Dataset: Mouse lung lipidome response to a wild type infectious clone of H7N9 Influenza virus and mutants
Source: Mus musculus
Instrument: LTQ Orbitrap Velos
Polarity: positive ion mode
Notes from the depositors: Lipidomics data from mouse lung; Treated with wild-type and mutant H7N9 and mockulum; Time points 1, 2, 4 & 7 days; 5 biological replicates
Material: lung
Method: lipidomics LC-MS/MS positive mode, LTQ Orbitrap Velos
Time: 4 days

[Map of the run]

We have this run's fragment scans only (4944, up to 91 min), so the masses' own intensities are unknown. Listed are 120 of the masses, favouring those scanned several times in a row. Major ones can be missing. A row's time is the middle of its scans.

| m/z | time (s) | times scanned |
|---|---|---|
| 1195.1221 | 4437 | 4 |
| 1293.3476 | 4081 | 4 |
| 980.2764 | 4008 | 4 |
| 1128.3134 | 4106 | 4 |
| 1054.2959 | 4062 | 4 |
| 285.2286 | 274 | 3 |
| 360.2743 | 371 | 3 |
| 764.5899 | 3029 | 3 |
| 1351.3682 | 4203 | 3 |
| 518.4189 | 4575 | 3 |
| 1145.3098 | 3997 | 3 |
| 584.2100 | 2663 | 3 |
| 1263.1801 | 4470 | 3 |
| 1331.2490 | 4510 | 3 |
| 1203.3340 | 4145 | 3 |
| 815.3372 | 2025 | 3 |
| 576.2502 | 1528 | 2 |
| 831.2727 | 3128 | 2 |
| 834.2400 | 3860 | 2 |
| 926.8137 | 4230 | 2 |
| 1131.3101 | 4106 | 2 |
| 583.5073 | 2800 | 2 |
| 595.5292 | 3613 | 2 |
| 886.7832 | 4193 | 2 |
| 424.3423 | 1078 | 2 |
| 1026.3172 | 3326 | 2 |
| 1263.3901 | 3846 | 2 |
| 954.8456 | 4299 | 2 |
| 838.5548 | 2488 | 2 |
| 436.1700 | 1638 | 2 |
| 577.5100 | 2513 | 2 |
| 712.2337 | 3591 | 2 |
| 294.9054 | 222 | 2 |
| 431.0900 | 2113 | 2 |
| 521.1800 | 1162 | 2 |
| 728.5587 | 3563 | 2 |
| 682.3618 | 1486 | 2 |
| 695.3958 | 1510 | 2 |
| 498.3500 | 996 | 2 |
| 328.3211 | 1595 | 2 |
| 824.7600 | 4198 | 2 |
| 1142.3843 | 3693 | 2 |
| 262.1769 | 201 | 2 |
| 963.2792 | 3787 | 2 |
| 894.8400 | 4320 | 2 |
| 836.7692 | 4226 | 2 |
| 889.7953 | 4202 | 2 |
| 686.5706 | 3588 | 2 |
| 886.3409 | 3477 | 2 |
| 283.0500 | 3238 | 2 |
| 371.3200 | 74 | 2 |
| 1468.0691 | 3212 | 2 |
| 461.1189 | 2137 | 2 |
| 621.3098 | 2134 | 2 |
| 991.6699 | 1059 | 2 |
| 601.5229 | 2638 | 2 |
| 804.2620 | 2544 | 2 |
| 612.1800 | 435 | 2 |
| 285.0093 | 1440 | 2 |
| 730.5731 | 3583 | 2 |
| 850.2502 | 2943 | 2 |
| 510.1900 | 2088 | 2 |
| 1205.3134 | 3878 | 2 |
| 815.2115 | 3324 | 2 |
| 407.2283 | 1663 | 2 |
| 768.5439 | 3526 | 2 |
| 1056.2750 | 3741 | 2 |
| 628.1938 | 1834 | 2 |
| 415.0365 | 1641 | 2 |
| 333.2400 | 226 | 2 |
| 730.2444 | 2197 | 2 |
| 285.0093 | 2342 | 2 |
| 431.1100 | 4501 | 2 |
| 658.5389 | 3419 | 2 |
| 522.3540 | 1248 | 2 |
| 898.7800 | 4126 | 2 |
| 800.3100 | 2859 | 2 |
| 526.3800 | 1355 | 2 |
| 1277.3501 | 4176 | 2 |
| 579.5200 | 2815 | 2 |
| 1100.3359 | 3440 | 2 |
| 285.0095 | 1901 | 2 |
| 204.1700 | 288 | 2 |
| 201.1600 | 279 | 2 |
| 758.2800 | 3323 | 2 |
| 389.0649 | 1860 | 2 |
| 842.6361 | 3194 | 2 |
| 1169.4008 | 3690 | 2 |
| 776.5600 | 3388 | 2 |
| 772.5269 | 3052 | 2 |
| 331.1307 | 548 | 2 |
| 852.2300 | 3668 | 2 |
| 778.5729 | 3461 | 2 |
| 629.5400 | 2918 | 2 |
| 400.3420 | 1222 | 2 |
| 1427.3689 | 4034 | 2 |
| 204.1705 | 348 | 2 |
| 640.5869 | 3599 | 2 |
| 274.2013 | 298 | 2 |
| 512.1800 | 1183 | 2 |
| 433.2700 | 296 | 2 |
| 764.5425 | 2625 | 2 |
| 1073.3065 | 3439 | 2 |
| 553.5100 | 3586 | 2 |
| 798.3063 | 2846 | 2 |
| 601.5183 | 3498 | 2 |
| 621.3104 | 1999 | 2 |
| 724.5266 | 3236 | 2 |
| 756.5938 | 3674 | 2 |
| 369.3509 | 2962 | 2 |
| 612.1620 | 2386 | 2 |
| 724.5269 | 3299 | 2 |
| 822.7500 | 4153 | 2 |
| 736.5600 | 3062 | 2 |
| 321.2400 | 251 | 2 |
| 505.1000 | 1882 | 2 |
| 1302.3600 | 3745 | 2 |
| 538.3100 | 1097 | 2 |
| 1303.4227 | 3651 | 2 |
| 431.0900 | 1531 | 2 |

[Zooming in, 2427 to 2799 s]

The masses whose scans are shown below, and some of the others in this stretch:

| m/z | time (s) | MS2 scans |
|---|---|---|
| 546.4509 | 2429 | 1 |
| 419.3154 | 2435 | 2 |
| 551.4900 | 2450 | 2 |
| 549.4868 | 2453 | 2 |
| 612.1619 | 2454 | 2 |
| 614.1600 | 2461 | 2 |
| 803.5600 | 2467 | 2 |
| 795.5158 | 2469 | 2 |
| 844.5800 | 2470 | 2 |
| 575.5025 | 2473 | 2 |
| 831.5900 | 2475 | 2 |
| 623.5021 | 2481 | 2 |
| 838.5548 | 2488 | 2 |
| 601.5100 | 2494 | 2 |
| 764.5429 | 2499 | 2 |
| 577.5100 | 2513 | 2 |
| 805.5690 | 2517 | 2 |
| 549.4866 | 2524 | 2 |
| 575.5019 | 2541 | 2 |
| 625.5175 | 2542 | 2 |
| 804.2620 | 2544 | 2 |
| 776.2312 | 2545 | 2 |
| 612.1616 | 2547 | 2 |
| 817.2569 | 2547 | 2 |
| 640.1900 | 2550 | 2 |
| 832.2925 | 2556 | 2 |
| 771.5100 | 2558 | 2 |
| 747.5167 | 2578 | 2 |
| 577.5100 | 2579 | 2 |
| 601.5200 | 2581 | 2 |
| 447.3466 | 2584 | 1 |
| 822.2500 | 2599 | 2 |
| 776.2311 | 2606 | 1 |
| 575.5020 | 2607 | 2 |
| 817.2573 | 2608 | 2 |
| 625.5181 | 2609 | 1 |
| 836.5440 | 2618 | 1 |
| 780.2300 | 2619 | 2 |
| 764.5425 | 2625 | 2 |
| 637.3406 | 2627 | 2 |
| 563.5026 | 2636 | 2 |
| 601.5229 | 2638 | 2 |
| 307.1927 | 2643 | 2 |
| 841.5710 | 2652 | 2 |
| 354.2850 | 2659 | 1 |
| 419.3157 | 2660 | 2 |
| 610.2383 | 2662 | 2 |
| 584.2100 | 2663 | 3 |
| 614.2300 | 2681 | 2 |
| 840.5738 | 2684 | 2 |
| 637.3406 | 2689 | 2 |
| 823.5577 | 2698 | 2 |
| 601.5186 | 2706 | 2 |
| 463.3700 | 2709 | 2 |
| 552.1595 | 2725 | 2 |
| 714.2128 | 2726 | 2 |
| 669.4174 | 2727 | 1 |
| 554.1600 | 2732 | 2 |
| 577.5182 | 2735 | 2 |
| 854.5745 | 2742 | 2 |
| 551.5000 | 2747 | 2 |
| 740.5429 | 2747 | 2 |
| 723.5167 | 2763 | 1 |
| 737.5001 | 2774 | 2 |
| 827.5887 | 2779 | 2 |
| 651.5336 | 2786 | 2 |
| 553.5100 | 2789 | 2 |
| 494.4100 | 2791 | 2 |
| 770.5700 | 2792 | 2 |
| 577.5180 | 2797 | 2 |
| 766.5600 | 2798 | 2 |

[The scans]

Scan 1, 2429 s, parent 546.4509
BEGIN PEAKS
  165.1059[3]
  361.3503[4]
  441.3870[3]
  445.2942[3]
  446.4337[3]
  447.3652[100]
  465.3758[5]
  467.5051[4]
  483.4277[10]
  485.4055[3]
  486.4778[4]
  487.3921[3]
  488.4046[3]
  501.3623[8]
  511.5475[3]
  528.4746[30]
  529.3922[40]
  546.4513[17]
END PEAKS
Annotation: Tentative composition C34H60NO4+.

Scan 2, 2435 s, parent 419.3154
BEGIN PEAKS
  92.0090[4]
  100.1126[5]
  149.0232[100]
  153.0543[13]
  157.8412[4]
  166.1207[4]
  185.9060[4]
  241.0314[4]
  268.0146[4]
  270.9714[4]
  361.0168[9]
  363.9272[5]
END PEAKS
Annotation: Ion C26H43O4+, likely [M+H]+ of C26H42O4; structure open.
Ranked candidates for C26H42O4 [M+H]+: Diisononyl phthalate, CC(C)CCCCCCOC(=O)c1ccccc1C(=O)OCCCCCCC(C)C (9%); Octyl decyl phthalate, CCCCCCCCCCOC(=O)c1ccccc1C(=O)OCCCCCCCC (6%); 1-O-dodecyl 2-O-(4-methylpentyl) benzene-1,2-dicarboxylate, CCCCCCCCCCCCOC(=O)c1ccccc1C(=O)OCCCC(C)C (4%); Dinonyl phthalate, CCCCCCCCCOC(=O)c1ccccc1C(=O)OCCCCCCCCC (4%); Di(2-nonyl) phthalate, CCCCCCCC(C)OC(=O)c1ccccc1C(=O)OC(C)CCCCCCC (3%); something else (74%)
Peaks: 153.0543: C8H9O3+; 149.0232: C8H5O3+

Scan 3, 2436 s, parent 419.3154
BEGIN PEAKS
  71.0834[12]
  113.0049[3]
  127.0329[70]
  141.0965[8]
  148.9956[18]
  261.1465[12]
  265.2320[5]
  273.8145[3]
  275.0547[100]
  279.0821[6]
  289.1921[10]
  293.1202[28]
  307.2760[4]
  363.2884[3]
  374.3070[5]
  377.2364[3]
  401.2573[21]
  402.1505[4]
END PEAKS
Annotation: Tentative composition C26H43O4+. A better scan would help confirm this. Much of the strong signal is not assigned to this ion.

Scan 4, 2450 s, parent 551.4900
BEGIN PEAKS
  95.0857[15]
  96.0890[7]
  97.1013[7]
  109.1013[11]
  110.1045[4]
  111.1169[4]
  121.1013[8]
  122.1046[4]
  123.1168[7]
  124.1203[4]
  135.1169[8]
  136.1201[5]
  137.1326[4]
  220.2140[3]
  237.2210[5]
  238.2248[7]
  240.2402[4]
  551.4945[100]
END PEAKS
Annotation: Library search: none. No confident formula. Low-mass fragments fit 137.1326 C10H17+, 135.1169 C10H15+, 123.1168 C9H15+, 121.1013 C9H13+, 111.1169 C8H15+, 109.1013 C8H13+, 97.1013 C7H13+, 95.0857 C7H11+.

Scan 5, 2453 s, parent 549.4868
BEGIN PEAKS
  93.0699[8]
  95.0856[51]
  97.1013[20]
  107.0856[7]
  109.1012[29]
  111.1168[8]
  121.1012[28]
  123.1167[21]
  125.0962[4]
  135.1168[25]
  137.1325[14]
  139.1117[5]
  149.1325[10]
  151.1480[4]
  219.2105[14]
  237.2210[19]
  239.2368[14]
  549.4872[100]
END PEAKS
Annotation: Ion C35H65O4+, likely [M+H-H2O]+ of C35H66O5; structure open.
Peaks: 549.4872: C35H65O4+ (precursor); 239.2368: C16H31O+; 237.2210: C16H29O+; 219.2105: C16H27+; 151.1480: C11H19+; 149.1325: C11H17+; 139.1117: C9H15O+; 137.1325: C10H17+; 135.1168: C10H15+; 125.0962: C8H13O+; 123.1167: C9H15+; 121.1012: C9H13+; 111.1168: C8H15+; 109.1012: C8H13+; 107.0856: C8H11+; 97.1013: C7H13+; 95.0856: C7H11+; 93.0699: C7H9+

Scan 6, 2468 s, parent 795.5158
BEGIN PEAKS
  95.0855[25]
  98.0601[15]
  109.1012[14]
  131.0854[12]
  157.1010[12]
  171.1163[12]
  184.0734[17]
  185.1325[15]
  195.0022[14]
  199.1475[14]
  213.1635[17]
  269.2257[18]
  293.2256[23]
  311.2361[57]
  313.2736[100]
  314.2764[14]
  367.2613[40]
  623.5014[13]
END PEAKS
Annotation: Ion C44H76O10P+, likely [M+H-H2O]+ of C44H77O11P; structure open.
Peaks: 367.2613: C18H40O5P+; 313.2736: C19H37O3+; 293.2256: C22H29+; 269.2257: C20H29+; 213.1635: C16H21+; 199.1475: C15H19+; 185.1325: C14H17+; 171.1163: C13H15+; 157.1010: C12H13+; 131.0854: C10H11+; 109.1012: C8H13+; 95.0855: C7H11+

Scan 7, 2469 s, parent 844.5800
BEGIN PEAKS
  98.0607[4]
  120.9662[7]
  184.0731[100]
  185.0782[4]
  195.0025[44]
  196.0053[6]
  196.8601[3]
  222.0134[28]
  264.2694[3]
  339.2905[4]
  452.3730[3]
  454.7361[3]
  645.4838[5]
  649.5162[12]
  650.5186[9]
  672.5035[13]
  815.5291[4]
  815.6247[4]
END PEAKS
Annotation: The ion is best explained as C49H83NO8P+.
Peaks: 645.4838: C36H70O7P+; 339.2905: C21H39O3+; 184.0731: C5H15NO4P+; 98.0607: C5H8NO+

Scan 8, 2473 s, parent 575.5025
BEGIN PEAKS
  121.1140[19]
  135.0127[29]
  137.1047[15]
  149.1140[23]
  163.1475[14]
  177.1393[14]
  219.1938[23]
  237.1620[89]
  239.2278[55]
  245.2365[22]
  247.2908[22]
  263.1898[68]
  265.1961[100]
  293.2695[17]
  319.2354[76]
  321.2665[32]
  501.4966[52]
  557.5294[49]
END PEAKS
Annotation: Composition C37H67O4+; not identified further. A better scan would help confirm this.

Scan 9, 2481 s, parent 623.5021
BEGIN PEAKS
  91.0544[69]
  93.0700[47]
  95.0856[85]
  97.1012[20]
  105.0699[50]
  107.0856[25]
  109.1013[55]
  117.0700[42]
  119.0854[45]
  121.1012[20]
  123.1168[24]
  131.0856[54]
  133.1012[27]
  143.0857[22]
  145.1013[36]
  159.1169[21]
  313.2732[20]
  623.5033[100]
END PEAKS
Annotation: Ion C41H67O4+, likely [M+H-H2O]+ of C41H68O5; structure open.
Peaks: 623.5033: C41H67O4+ (precursor); 313.2732: C19H37O3+; 159.1169: C12H15+; 145.1013: C11H13+; 143.0857: C11H11+; 133.1012: C10H13+; 131.0856: C10H11+; 123.1168: C9H15+; 121.1012: C9H13+; 119.0854: C9H11+; 117.0700: C9H9+; 109.1013: C8H13+; 107.0856: C8H11+; 105.0699: C8H9+; 97.1012: C7H13+; 95.0856: C7H11+; 93.0700: C7H9+; 91.0544: C7H7+

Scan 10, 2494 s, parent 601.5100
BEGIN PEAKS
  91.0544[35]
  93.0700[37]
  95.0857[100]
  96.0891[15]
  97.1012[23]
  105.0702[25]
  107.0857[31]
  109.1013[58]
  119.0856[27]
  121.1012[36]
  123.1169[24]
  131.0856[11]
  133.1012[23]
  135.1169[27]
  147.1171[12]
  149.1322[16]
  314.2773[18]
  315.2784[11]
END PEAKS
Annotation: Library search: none. No confident formula. Low-mass fragments fit 149.1322 C11H17+, 147.1171 C11H15+, 135.1169 C10H15+, 133.1012 C10H13+, 131.0856 C10H11+, 123.1169 C9H15+, 121.1012 C9H13+, 119.0856 C9H11+, 109.1013 C8H13+, 107.0857 C8H11+, 105.0702 C8H9+, 97.1012 C7H13+, 95.0857 C7H11+, 93.0700 C7H9+, 91.0544 C7H7+. Possible markers: 91.0544 (benzyl or tropylium).

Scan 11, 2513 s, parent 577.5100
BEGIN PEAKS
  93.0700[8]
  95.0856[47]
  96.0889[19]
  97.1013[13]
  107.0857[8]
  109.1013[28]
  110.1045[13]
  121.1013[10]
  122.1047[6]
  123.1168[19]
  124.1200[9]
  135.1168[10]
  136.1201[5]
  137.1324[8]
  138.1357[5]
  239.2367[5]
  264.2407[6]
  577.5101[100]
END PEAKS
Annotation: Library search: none. No confident formula. Low-mass fragments fit 137.1324 C10H17+, 135.1168 C10H15+, 123.1168 C9H15+, 121.1013 C9H13+, 109.1013 C8H13+, 107.0857 C8H11+, 97.1013 C7H13+, 95.0856 C7H11+, 93.0700 C7H9+.

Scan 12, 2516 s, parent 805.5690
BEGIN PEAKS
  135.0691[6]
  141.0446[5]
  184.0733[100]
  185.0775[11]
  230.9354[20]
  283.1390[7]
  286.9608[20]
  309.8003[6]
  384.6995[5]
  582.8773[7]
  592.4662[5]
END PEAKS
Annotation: Ion C42H82N2O10P+, likely [M+NH4]+ of C42H78NO10P; structure open.
Peaks: 184.0733: C5H15NO4P+; 141.0446: C9H5N2+

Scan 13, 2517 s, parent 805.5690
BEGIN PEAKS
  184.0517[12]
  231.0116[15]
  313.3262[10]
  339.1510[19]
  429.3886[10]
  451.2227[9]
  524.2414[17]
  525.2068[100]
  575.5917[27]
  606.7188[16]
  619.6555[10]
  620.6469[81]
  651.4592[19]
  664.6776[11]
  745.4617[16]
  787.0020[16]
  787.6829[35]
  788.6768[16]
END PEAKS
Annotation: Tentative composition C42H82N2O10P+. A better scan would help confirm this. Much of the strong signal is not assigned to this ion.

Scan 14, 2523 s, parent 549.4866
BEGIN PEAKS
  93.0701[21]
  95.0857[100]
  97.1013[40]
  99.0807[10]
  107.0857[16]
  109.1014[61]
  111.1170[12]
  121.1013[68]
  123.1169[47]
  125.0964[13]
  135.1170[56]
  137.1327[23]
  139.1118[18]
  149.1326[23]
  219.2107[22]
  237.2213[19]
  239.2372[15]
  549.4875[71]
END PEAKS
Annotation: Composition C35H65O4+; not identified further. Class: Glycerolipids.
Peaks: 549.4875: C35H65O4+ (precursor); 239.2372: C16H31O+; 237.2213: C16H29O+; 219.2107: C16H27+; 149.1326: C11H17+; 139.1118: C9H15O+; 137.1327: C10H17+; 135.1170: C10H15+; 125.0964: C8H13O+; 123.1169: C9H15+; 121.1013: C9H13+; 111.1170: C8H15+; 109.1014: C8H13+; 107.0857: C8H11+; 99.0807: C6H11O+; 97.1013: C7H13+; 95.0857: C7H11+; 93.0701: C7H9+

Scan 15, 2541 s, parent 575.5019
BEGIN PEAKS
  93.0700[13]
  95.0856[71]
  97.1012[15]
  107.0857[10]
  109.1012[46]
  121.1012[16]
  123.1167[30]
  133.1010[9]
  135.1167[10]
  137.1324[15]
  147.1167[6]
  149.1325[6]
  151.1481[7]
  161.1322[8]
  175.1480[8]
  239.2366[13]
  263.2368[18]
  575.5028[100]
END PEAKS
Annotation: Composition C37H67O4+; not identified further.
Peaks: 575.5028: C37H67O4+ (precursor); 263.2368: C18H31O+; 239.2366: C16H31O+; 175.1480: C13H19+; 161.1322: C12H17+; 151.1481: C11H19+; 149.1325: C11H17+; 147.1167: C11H15+; 137.1324: C10H17+; 135.1167: C10H15+; 133.1010: C10H13+; 123.1167: C9H15+; 121.1012: C9H13+; 109.1012: C8H13+; 107.0857: C8H11+; 97.1012: C7H13+; 95.0856: C7H11+; 93.0700: C7H9+

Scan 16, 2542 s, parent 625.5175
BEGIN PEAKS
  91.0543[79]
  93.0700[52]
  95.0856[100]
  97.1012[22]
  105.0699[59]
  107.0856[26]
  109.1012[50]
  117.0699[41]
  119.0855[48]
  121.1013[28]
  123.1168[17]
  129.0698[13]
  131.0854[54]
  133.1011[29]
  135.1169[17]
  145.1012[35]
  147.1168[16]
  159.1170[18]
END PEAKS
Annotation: Ion C41H69O4+, likely [M+H-H2O]+ of C41H70O5; structure open. Class: Glycerolipids.
Peaks: 159.1170: C12H15+; 147.1168: C11H15+; 145.1012: C11H13+; 135.1169: C10H15+; 133.1011: C10H13+; 131.0854: C10H11+; 129.0698: C10H9+; 123.1168: C9H15+; 121.1013: C9H13+; 119.0855: C9H11+; 117.0699: C9H9+; 109.1012: C8H13+; 107.0856: C8H11+; 105.0699: C8H9+; 97.1012: C7H13+; 95.0856: C7H11+; 93.0700: C7H9+; 91.0543: C7H7+

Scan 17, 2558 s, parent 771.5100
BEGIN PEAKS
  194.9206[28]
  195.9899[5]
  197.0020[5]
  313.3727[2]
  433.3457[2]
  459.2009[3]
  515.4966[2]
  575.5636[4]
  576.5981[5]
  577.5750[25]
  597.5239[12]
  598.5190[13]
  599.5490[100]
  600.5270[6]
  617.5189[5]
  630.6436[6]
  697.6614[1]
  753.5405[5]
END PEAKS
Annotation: Tentative composition C40H77NaO10P+. A better scan would help confirm this.

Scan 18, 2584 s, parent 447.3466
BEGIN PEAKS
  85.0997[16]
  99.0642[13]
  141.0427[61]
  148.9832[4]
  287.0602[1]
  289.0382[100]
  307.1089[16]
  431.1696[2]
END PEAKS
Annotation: Tentative composition C28H47O4+. Much of the strong signal is not assigned to this ion.

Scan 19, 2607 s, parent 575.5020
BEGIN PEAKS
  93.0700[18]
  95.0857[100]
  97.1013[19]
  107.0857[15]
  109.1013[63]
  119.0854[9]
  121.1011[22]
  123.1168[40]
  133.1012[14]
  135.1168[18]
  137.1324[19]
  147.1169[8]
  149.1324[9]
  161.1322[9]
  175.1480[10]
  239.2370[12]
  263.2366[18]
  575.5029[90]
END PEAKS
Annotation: Composition C37H67O4+; not identified further.
Peaks: 575.5029: C37H67O4+ (precursor); 263.2366: C18H31O+; 239.2370: C16H31O+; 175.1480: C13H19+; 161.1322: C12H17+; 149.1324: C11H17+; 147.1169: C11H15+; 137.1324: C10H17+; 135.1168: C10H15+; 133.1012: C10H13+; 123.1168: C9H15+; 121.1011: C9H13+; 119.0854: C9H11+; 109.1013: C8H13+; 107.0857: C8H11+; 97.1013: C7H13+; 95.0857: C7H11+; 93.0700: C7H9+

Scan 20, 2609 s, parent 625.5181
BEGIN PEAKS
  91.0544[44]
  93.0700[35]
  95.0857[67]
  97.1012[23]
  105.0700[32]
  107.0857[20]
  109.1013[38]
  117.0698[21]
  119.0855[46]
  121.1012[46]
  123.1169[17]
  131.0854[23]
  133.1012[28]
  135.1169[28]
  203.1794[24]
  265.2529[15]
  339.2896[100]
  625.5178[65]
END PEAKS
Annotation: Ion C41H69O4+, likely [M+H-H2O]+ of C41H70O5; structure open.
Peaks: 625.5178: C41H69O4+ (precursor); 339.2896: C21H39O3+; 265.2529: C18H33O+; 203.1794: C15H23+; 135.1169: C10H15+; 133.1012: C10H13+; 131.0854: C10H11+; 123.1169: C9H15+; 121.1012: C9H13+; 119.0855: C9H11+; 117.0698: C9H9+; 109.1013: C8H13+; 107.0857: C8H11+; 105.0700: C8H9+; 97.1012: C7H13+; 95.0857: C7H11+; 93.0700: C7H9+; 91.0544: C7H7+

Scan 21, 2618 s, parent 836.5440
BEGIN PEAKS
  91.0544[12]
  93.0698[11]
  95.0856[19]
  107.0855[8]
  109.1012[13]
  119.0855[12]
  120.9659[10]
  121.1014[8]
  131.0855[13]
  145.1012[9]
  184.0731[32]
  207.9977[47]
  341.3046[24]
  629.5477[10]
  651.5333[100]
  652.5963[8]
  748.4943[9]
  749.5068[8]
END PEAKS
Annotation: PS 40:6, C46H78NO10P, [M+H]+; phosphatidylserine by its class-specific fragments.
Peaks: 748.4943: C42H71NO8P+ (loss of C4H8O2); 629.5477: C41H73O4+; 341.3046: C21H41O3+; 145.1012: C11H13+; 131.0855: C10H11+; 121.1014: C9H13+; 119.0855: C9H11+; 109.1012: C8H13+; 107.0855: C8H11+; 95.0856: C7H11+; 93.0698: C7H9+; 91.0544: C7H7+

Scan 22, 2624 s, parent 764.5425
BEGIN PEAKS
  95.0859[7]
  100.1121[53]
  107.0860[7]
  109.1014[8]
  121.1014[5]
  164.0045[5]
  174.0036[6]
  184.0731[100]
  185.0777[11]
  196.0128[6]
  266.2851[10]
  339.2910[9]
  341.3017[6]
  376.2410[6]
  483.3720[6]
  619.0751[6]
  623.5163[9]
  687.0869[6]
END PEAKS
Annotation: Composition C40H79NO10P+; not identified further. Class: Glycerophospholipids.
Peaks: 623.5163: C38H72O4P+; 339.2910: C21H39O3+; 266.2851: C18H36N+; 184.0731: C5H15NO4P+; 174.0036: C5H4NO6+; 121.1014: C9H13+; 109.1014: C8H13+; 107.0860: C8H11+; 100.1121: C6H14N+; 95.0859: C7H11+

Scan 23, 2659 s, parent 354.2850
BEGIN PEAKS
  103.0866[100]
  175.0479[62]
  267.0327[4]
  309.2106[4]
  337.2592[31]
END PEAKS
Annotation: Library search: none. No confident formula. Neutral losses: NH3 to 337.2592. Low-mass fragments fit 103.0866 C4H11N2O+.

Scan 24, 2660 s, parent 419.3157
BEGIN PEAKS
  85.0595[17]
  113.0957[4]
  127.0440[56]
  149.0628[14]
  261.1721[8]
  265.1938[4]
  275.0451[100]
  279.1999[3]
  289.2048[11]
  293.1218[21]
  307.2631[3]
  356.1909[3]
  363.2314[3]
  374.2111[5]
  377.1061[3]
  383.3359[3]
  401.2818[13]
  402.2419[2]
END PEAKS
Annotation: Composition C26H43O4+; not identified further. A better scan would help confirm this. Much of the strong signal is not assigned to this ion.

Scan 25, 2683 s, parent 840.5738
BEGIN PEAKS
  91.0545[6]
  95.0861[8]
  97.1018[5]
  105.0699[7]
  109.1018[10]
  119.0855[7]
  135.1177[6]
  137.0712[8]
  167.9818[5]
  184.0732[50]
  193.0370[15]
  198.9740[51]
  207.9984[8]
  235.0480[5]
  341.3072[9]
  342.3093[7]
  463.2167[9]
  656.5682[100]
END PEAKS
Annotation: Ion C46H83NO10P+, likely [M+H]+ of C46H82NO10P; structure open.
Peaks: 193.0370: C9H7NO4+•; 184.0732: C5H15NO4P+; 135.1177: C10H15+; 119.0855: C9H11+; 109.1018: C8H13+; 105.0699: C8H9+; 97.1018: C7H13+; 95.0861: C7H11+; 91.0545: C7H7+

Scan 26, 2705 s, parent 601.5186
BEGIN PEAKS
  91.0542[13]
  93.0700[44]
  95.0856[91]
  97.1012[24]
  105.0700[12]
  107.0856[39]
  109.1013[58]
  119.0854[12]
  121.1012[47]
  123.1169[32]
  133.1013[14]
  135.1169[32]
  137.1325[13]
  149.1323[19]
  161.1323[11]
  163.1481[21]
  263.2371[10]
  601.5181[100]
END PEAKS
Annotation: Ion C39H69O4+, likely [M+H-H2O]+ of C39H70O5; structure open. Class: Glycerolipids.
Peaks: 601.5181: C39H69O4+ (precursor); 263.2371: C18H31O+; 163.1481: C12H19+; 161.1323: C12H17+; 149.1323: C11H17+; 137.1325: C10H17+; 135.1169: C10H15+; 133.1013: C10H13+; 123.1169: C9H15+; 121.1012: C9H13+; 119.0854: C9H11+; 109.1013: C8H13+; 107.0856: C8H11+; 105.0700: C8H9+; 97.1012: C7H13+; 95.0856: C7H11+; 93.0700: C7H9+; 91.0542: C7H7+

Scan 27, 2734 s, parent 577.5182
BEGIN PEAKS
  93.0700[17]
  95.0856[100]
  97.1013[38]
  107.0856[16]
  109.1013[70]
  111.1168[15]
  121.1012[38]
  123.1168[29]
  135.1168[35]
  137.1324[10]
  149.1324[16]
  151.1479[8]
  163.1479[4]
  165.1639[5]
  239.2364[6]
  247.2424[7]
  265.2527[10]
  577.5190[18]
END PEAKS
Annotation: Composition C37H69O4+; not identified further. Class: Glycerolipids.
Peaks: 577.5190: C37H69O4+ (precursor); 265.2527: C18H33O+; 247.2424: C18H31+; 239.2364: C16H31O+; 165.1639: C12H21+; 151.1479: C11H19+; 149.1324: C11H17+; 137.1324: C10H17+; 135.1168: C10H15+; 123.1168: C9H15+; 121.1012: C9H13+; 111.1168: C8H15+; 109.1013: C8H13+; 107.0856: C8H11+; 97.1013: C7H13+; 95.0856: C7H11+; 93.0700: C7H9+

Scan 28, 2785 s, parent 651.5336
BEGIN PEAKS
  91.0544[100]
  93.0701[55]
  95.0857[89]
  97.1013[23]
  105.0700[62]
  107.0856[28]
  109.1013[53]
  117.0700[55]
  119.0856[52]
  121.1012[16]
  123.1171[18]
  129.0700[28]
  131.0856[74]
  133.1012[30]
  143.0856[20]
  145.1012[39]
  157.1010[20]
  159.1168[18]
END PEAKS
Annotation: Ion C43H71O4+, likely [M+H-H2O]+ of C43H72O5; structure open. Class: Glycerolipids.
Peaks: 159.1168: C12H15+; 157.1010: C12H13+; 145.1012: C11H13+; 143.0856: C11H11+; 133.1012: C10H13+; 131.0856: C10H11+; 129.0700: C10H9+; 123.1171: C9H15+; 121.1012: C9H13+; 119.0856: C9H11+; 117.0700: C9H9+; 109.1013: C8H13+; 107.0856: C8H11+; 105.0700: C8H9+; 97.1013: C7H13+; 95.0857: C7H11+; 93.0701: C7H9+; 91.0544: C7H7+

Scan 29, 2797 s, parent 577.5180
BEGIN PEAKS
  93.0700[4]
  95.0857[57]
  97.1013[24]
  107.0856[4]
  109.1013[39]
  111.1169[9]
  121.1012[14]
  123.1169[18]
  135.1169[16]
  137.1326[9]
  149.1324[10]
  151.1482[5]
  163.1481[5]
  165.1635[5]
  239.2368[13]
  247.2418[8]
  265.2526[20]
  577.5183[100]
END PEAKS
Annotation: Composition C37H69O4+; not identified further.
Peaks: 577.5183: C37H69O4+ (precursor); 265.2526: C18H33O+; 247.2418: C18H31+; 239.2368: C16H31O+; 165.1635: C12H21+; 163.1481: C12H19+; 151.1482: C11H19+; 149.1324: C11H17+; 137.1326: C10H17+; 135.1169: C10H15+; 123.1169: C9H15+; 121.1012: C9H13+; 111.1169: C8H15+; 109.1013: C8H13+; 107.0856: C8H11+; 97.1013: C7H13+; 95.0857: C7H11+; 93.0700: C7H9+

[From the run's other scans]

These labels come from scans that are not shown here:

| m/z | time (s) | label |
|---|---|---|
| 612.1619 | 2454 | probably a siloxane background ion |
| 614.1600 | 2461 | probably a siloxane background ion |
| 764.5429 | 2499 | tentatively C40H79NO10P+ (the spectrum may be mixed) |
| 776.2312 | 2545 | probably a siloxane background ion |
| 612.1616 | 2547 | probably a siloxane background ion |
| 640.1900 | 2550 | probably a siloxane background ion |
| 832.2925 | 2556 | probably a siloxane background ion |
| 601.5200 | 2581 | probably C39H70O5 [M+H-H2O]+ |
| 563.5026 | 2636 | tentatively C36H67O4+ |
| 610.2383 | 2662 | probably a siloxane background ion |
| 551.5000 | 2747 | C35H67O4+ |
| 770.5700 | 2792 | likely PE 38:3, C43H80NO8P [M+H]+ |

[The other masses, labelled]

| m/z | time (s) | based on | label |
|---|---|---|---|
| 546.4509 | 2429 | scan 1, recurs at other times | tentatively C34H60NO4+ (perhaps background, or a peak's tail) |
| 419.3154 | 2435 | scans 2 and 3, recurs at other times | probably C26H42O4 [M+H]+ (perhaps background, or a peak's tail) |
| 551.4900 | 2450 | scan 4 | unknown |
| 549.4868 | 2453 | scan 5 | probably C35H66O5 [M+H-H2O]+ |
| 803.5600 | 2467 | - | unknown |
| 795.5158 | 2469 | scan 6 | probably C44H77O11P [M+H-H2O]+ |
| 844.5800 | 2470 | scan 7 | C49H83NO8P+ |
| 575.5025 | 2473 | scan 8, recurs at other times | probably C37H67O4+ (perhaps background, or a peak's tail) |
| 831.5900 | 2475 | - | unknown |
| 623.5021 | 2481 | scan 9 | probably C41H68O5 [M+H-H2O]+ |
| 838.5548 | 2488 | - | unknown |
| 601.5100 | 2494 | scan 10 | unknown |
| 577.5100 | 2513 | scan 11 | unknown |
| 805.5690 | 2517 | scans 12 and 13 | probably C42H78NO10P [M+NH4]+ |
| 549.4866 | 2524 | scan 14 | C35H65O4+ |
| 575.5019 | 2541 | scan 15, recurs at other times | C37H67O4+ (perhaps background, or a peak's tail) |
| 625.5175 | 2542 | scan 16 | probably C41H70O5 [M+H-H2O]+ |
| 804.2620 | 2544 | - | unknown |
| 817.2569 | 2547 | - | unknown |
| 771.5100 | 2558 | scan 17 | tentatively C40H77NaO10P+ |
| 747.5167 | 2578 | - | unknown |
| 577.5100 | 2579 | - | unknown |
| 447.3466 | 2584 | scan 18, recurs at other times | tentatively C28H47O4+ (the spectrum may be mixed) (perhaps background, or a peak's tail) |
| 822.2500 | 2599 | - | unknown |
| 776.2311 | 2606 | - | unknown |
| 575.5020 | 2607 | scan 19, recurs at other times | C37H67O4+ (perhaps background, or a peak's tail) |
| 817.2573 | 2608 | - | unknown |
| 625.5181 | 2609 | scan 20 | probably C41H70O5 [M+H-H2O]+ |
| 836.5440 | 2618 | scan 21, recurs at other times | PS 40:6, C46H78NO10P [M+H]+ (perhaps background, or a peak's tail) |
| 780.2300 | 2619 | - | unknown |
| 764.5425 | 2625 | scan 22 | C40H79NO10P+ |
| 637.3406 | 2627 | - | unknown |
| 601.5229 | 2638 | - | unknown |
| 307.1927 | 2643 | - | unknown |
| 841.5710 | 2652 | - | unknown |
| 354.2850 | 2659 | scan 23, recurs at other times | unknown (perhaps background, or a peak's tail) |
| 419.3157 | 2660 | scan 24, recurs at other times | probably C26H43O4+ (the spectrum may be mixed) (perhaps background, or a peak's tail) |
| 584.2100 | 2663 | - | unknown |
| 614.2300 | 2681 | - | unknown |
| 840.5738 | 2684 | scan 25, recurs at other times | probably C46H82NO10P [M+H]+ (perhaps background, or a peak's tail) |
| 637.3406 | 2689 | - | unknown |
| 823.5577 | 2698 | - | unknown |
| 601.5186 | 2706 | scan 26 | probably C39H70O5 [M+H-H2O]+ |
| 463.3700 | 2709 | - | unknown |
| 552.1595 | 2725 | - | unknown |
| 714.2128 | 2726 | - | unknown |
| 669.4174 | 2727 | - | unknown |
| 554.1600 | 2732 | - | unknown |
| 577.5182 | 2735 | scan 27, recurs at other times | C37H69O4+ (perhaps background, or a peak's tail) |
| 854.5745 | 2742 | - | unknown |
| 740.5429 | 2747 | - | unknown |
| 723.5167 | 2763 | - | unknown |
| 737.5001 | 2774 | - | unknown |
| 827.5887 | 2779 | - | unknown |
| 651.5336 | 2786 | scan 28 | probably C43H72O5 [M+H-H2O]+ |
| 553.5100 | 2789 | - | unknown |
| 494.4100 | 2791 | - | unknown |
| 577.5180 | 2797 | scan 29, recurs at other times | C37H69O4+ (perhaps background, or a peak's tail) |
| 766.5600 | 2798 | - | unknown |